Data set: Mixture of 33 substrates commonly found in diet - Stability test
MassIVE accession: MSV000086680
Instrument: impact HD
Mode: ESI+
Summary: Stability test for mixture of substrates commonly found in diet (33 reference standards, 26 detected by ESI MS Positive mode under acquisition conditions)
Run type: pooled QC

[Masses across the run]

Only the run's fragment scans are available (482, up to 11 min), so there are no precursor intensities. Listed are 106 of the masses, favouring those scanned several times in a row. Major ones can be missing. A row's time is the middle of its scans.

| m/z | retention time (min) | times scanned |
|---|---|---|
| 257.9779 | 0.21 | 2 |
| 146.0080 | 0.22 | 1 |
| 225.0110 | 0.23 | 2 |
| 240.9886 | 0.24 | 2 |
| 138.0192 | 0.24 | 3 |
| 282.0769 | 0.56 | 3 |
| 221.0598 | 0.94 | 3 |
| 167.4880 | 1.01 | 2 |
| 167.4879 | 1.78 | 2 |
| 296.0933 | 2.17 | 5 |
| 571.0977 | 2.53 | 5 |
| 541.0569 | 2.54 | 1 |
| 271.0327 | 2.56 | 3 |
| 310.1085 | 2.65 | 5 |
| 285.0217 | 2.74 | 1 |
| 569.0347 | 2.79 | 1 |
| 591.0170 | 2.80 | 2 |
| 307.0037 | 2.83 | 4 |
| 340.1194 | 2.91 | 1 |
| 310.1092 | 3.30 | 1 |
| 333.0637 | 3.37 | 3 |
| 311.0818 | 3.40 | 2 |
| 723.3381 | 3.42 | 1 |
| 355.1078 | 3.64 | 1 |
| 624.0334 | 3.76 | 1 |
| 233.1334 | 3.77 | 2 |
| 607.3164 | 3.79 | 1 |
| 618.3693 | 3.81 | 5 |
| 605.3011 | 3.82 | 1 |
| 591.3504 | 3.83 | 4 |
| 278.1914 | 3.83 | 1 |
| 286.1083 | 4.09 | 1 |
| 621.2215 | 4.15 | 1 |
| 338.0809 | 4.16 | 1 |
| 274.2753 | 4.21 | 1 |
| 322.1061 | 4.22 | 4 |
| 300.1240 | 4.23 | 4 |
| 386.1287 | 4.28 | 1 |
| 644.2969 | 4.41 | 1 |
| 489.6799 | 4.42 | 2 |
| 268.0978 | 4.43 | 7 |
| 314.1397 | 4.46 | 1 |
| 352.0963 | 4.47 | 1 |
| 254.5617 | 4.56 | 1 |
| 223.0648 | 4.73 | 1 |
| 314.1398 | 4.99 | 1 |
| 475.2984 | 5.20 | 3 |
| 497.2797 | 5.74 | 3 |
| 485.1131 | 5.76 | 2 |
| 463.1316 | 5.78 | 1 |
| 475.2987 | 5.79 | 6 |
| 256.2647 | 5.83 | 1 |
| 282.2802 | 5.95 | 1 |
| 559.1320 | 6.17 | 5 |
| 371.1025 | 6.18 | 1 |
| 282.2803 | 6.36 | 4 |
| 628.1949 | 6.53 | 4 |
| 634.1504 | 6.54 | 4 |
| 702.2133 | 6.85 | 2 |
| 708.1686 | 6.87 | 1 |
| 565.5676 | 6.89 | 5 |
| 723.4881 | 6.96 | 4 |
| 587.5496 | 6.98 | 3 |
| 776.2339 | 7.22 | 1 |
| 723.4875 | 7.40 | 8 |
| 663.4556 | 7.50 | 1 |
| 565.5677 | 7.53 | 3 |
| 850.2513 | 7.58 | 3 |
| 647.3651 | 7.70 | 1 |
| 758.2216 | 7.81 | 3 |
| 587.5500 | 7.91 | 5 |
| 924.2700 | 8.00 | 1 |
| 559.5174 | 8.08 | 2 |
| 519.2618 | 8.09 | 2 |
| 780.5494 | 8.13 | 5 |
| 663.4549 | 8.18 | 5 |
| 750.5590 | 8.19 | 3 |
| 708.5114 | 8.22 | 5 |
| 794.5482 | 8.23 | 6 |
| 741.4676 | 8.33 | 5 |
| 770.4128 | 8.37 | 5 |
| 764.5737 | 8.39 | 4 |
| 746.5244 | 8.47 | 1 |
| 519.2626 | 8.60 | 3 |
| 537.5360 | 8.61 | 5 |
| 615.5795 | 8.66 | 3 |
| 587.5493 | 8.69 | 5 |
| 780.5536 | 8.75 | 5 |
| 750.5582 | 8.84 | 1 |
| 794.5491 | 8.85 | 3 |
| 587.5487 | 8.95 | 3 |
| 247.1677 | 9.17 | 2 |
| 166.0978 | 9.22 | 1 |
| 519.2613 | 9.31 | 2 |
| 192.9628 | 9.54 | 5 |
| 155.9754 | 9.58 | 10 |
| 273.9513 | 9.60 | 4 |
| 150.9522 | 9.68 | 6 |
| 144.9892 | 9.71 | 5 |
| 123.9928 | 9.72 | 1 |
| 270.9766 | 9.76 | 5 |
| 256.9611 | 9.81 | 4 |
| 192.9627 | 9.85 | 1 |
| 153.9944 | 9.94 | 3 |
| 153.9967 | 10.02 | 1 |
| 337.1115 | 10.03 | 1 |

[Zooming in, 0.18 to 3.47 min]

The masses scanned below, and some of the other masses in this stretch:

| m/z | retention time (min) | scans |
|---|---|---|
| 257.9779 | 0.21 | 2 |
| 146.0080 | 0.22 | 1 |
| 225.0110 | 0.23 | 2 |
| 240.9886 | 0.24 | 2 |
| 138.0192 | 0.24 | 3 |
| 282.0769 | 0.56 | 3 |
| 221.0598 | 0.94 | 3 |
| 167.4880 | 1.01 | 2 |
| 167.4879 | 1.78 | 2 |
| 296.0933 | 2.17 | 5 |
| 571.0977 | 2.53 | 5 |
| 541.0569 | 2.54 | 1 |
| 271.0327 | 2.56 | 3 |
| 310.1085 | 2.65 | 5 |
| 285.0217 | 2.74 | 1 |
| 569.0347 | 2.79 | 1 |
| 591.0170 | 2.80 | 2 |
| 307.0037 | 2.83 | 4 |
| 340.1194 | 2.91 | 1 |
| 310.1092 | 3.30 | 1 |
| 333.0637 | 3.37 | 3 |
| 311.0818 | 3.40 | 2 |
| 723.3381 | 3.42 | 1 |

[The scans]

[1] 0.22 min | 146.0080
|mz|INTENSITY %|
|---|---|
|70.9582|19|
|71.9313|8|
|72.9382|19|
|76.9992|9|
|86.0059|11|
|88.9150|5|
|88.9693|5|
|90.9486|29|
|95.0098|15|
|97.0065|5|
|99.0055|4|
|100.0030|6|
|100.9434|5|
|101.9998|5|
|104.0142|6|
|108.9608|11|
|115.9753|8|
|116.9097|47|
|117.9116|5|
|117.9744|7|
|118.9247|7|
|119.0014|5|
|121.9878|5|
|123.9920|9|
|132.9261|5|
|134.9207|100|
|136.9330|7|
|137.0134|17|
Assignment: Reads as inorganic or metal-containing ion.

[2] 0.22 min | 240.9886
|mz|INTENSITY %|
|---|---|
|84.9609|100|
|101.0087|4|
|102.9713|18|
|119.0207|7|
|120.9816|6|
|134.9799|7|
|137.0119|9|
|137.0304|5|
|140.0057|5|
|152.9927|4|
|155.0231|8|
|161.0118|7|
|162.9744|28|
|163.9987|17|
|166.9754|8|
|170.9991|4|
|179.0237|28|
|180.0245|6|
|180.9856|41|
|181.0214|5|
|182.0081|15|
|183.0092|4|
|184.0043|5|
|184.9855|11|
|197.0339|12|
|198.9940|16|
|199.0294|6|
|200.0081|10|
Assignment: Reads as inorganic or metal-containing ion. This scan alone may not settle the call.

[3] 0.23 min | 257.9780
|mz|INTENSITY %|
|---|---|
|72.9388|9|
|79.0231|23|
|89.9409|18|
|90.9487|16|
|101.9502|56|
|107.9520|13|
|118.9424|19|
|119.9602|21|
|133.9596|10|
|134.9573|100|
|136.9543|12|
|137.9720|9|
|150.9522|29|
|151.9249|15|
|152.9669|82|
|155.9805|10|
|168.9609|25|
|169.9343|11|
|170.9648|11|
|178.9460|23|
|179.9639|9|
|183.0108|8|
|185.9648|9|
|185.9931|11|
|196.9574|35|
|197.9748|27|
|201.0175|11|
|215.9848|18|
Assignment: Reads as inorganic or metal-containing ion.

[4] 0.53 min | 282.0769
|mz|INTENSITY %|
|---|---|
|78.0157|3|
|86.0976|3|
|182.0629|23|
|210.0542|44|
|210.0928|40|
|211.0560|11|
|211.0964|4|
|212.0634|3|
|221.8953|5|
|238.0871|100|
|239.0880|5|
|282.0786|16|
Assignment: Ion formula probably C16H12NO4+. This scan alone may not settle the call.
Peak assignments: 210.0928 C14H12NO+ (C2O3 lost); 238.0871 C15H12NO2+ (CO2 lost); 282.0786 precursor

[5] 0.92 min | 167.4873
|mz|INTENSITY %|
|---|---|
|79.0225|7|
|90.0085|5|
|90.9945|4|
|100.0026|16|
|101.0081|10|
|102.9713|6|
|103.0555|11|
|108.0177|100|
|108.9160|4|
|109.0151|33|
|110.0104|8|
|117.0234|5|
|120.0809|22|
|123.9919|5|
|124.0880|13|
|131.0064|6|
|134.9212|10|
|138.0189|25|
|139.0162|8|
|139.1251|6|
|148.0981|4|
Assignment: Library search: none. No confident formula.

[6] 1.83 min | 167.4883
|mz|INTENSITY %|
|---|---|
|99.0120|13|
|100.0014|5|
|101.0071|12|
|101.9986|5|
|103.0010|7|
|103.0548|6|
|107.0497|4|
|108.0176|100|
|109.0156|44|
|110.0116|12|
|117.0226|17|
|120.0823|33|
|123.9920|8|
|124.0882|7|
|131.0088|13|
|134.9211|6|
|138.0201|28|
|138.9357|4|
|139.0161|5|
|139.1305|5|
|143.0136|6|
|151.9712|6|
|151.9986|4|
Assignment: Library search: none. No confident formula.

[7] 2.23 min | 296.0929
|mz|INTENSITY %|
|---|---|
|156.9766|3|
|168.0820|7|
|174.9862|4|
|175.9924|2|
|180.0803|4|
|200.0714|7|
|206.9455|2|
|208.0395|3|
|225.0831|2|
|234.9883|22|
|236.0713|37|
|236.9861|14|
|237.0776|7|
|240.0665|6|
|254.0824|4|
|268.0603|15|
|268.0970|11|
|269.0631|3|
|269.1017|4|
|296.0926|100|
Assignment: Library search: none. No confident formula. Neutral losses: C2H2O to 254.0824, C2H4O2 to 236.0713.

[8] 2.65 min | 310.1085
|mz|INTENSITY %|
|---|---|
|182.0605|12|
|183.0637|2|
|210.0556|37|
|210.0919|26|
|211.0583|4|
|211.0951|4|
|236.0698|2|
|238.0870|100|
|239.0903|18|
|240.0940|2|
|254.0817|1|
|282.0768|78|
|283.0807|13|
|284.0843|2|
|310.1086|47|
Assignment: Ion formula probably C18H16NO4+.
Peak assignments: 182.0605 C12H8NO+; 210.0556 C13H8NO2+; 210.0919 C14H12NO+; 238.0870 C15H12NO2+ (C3H4O2 lost); 282.0768 C16H12NO4+ (C2H4 lost); 310.1086 precursor

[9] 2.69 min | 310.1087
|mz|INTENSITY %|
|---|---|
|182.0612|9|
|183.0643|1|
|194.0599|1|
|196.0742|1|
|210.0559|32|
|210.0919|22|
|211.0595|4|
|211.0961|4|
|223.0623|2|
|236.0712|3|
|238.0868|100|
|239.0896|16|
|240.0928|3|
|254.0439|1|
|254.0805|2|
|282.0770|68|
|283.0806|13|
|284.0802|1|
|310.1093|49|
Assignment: Ion formula probably C18H16NO4+.
Peak assignments: 182.0612 C12H8NO+; 210.0559 C13H8NO2+; 210.0919 C14H12NO+; 238.0868 C15H12NO2+ (C3H4O2 lost); 282.0770 C16H12NO4+ (C2H4 lost); 310.1093 precursor

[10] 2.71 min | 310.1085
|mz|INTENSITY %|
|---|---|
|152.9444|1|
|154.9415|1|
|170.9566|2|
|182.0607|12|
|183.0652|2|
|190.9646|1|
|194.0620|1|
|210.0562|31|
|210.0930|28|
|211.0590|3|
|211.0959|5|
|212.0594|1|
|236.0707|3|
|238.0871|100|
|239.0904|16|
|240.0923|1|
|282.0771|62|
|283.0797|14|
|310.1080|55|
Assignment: Ion formula probably C18H16NO4+.
Peak assignments: 182.0607 C12H8NO+; 210.0562 C13H8NO2+; 210.0930 C14H12NO+; 238.0871 C15H12NO2+ (C3H4O2 lost); 282.0771 C16H12NO4+ (C2H4 lost); 310.1080 precursor

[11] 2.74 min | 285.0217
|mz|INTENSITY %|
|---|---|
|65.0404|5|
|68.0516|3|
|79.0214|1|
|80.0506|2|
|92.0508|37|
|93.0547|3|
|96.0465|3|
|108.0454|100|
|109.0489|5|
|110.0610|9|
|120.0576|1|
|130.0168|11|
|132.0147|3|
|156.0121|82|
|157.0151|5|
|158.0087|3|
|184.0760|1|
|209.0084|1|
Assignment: Putatively Sulfachloropyridazine (C10H9ClN4O2S, [M+H]+): Nc1ccc(S(=O)(=O)Nc2ccc(Cl)nn2)cc1. (Benzene and substituted derivatives).
Peak assignments: 92.0508 C6H6N+ (*c1ccc(N)cc1); 108.0454 C6H6NO+; 110.0610 C6H8NO+; 130.0168 C4H5ClN3+ (*Nc1ccc(Cl)nn1); 156.0121 C6H6NO2S+ (*S(=O)(=O)c1ccc(N)cc1)

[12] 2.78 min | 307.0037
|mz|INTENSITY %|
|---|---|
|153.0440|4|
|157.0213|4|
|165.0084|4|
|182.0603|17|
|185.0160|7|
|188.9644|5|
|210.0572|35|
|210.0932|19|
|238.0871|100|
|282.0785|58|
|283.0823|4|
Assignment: Comes out with scan 11, and the two masses fit one molecule, C10H9ClN4O2S, as [M+H]+ there and [M+Na]+ here. That would make the ion C10H9ClN4NaO2S+.

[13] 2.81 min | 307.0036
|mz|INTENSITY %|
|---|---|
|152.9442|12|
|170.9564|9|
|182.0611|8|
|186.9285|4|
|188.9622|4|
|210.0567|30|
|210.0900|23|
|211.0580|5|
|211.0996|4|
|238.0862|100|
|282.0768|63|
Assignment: Elutes with scan 11, and together they fit one molecule, C10H9ClN4O2S, as [M+H]+ there and [M+Na]+ here. The ion is then C10H9ClN4NaO2S+.

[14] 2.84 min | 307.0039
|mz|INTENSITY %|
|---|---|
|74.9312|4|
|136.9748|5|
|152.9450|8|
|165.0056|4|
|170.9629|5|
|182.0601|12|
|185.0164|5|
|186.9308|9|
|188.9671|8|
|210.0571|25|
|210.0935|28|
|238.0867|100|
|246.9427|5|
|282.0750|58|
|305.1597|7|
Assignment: Elutes with scan 11, and the two masses fit one molecule, C10H9ClN4O2S, as [M+H]+ there and [M+Na]+ here. That would make the ion C10H9ClN4NaO2S+.

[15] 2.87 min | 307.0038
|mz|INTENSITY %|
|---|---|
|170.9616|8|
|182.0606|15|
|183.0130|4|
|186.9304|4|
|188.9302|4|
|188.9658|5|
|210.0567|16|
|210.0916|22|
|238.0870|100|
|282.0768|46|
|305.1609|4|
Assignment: Elutes with scan 11, and together they fit one molecule, C10H9ClN4O2S, as [M+H]+ there and [M+Na]+ here. The ion is then C10H9ClN4NaO2S+.

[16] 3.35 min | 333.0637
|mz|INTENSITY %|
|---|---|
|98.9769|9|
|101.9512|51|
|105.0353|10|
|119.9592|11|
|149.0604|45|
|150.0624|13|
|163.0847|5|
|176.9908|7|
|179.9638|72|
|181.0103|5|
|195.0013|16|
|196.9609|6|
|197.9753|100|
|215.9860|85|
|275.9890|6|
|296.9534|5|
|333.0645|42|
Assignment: Likely Sulfadimethoxine, COc1cc(NS(=O)(=O)c2ccc(N)cc2)nc(OC)n1 (C12H14N4O4S, [M+Na]+). Likely class: Benzene and substituted derivatives. Another ion of the same compound would help confirm this.
Peak assignments: 105.0353 C7H5O+; 149.0604 C9H9O2+; 181.0103 C10H6NaS+; 333.0645 precursor

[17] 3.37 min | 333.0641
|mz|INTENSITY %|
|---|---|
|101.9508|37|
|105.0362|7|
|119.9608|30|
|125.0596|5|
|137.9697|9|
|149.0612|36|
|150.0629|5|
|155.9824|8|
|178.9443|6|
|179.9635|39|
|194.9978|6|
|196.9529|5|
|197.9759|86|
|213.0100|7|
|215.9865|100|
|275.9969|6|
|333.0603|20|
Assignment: Likely Sulfadimethoxine, COc1cc(NS(=O)(=O)c2ccc(N)cc2)nc(OC)n1 (C12H14N4O4S, [M+Na]+). Likely class: Benzene and substituted derivatives. Another ion of the same compound would help confirm this.
Peak assignments: 149.0612 C9H9O2+

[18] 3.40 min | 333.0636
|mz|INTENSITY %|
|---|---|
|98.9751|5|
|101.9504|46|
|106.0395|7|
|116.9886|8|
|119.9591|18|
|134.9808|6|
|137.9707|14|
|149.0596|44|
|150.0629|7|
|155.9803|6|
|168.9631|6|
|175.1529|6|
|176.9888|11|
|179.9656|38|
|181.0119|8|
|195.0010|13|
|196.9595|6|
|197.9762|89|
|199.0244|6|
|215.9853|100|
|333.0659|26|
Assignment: Likely Sulfadimethoxine, COc1cc(NS(=O)(=O)c2ccc(N)cc2)nc(OC)n1 (C12H14N4O4S, [M+Na]+). Likely class: Benzene and substituted derivatives. Another ion of the same compound would help confirm this.
Peak assignments: 98.9751 H3O4S+; 134.9808 C3N2NaO3+; 149.0596 C7H7N3O+•; 199.0244 C7H4N4NaO2+; 333.0659 precursor

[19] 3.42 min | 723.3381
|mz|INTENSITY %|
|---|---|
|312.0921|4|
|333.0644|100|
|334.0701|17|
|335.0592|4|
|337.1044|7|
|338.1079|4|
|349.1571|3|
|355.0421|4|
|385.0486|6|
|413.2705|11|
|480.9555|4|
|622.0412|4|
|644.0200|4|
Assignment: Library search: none. Candidate ion formulas, none certain: C38H52NaO12+ 0.10.

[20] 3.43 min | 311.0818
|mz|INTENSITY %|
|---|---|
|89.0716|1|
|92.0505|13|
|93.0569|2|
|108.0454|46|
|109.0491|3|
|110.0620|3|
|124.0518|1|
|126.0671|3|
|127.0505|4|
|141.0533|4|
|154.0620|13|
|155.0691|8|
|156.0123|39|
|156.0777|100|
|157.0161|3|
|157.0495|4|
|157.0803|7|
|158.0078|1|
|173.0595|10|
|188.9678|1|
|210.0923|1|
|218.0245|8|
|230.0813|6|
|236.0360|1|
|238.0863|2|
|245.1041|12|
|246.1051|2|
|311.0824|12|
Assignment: Elutes with scan 16, and together they fit one molecule, C12H14N4O4S, as [M+Na]+ there and [M+H]+ here. Likely Sulfadimethoxine, COc1cc(NS(=O)(=O)c2ccc(N)cc2)nc(OC)n1 (C12H14N4O4S, [M+H]+). Likely class: Benzene and substituted derivatives.
Possible structures for C12H14N4O4S [M+H]+ (probability): 0.79 Sulfadimethoxine, COc1cc(NS(=O)(=O)c2ccc(N)cc2)nc(OC)n1; 0.09 sulphamoprine, COc1cc(OC)nc(NS(=O)(=O)c2ccc(N)cc2)n1; 0.05 Sulfadoxine, COc1ncnc(NS(=O)(=O)c2ccc(N)cc2)c1OC; 0.07 something else
Peak assignments: 92.0505 C6H6N+ (*c1ccc(N)cc1); 108.0454 C6H6NO+; 127.0505 C5H7N2O2+; 154.0620 C6H8N3O2+ (*Nc1cc(OC)nc(OC)n1); 156.0123 C6H6NO2S+ (*S(=O)(=O)c1ccc(N)cc1); 156.0777 C6H10N3O2+ (*Nc1cc(OC)nc(OC)n1); 173.0595 C9H7N3O+•; 218.0245 C6H8N3O4S+ (*S(=O)(=O)Nc1cc(OC)nc(OC)n1); 245.1041 C12H13N4O2+ (H2O2S lost); 311.0824 precursor

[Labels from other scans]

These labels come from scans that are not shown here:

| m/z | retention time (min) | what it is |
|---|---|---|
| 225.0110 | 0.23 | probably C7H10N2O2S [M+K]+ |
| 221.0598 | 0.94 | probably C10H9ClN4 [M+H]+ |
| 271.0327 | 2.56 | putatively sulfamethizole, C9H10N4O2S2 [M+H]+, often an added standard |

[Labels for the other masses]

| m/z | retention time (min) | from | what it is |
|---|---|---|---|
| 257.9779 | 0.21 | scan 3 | probably an inorganic or metal-containing ion |
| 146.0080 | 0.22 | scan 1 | probably an inorganic or metal-containing ion |
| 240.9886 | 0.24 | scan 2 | probably an inorganic or metal-containing ion |
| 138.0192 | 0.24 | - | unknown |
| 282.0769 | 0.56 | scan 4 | tentatively C16H12NO4+ |
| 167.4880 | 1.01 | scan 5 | unknown |
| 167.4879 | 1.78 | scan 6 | unknown |
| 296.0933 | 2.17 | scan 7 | unknown |
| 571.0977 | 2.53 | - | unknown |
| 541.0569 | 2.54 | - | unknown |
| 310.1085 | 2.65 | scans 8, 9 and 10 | tentatively C18H16NO4+ |
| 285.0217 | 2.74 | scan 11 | putatively Sulfachloropyridazine, C10H9ClN4O2S [M+H]+, often an added standard |
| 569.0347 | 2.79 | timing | probably [2M+H]+ of the molecule that gives 285.0217 (putatively Sulfachloropyridazine), often an added standard |
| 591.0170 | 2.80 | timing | probably [2M+Na]+ of the molecule that gives 285.0217 (putatively Sulfachloropyridazine), often an added standard |
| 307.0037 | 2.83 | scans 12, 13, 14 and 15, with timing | probably [M+Na]+ of the molecule that gives 285.0217 (putatively Sulfachloropyridazine), often an added standard |
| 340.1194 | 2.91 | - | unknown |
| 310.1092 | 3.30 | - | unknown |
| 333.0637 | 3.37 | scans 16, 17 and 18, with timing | probably [M+Na]+ of the molecule that gives 311.0818 (likely Sulfadimethoxine), often an added standard |
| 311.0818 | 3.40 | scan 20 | likely Sulfadimethoxine, C12H14N4O4S [M+H]+, often an added standard |
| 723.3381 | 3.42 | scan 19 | unknown |

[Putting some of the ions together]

- At 2.74 min, 4 masses probably come from one molecule, putatively Sulfachloropyridazine (C10H9ClN4O2S), often an added standard: 285.0217 [M+H]+, 307.0037 [M+Na]+, 569.0347 [2M+H]+ and 591.0170 [2M+Na]+.
- At 3.40 min, 2 masses probably come from one molecule, likely Sulfadimethoxine (C12H14N4O4S), often an added standard: 311.0818 [M+H]+ and 333.0637 [M+Na]+.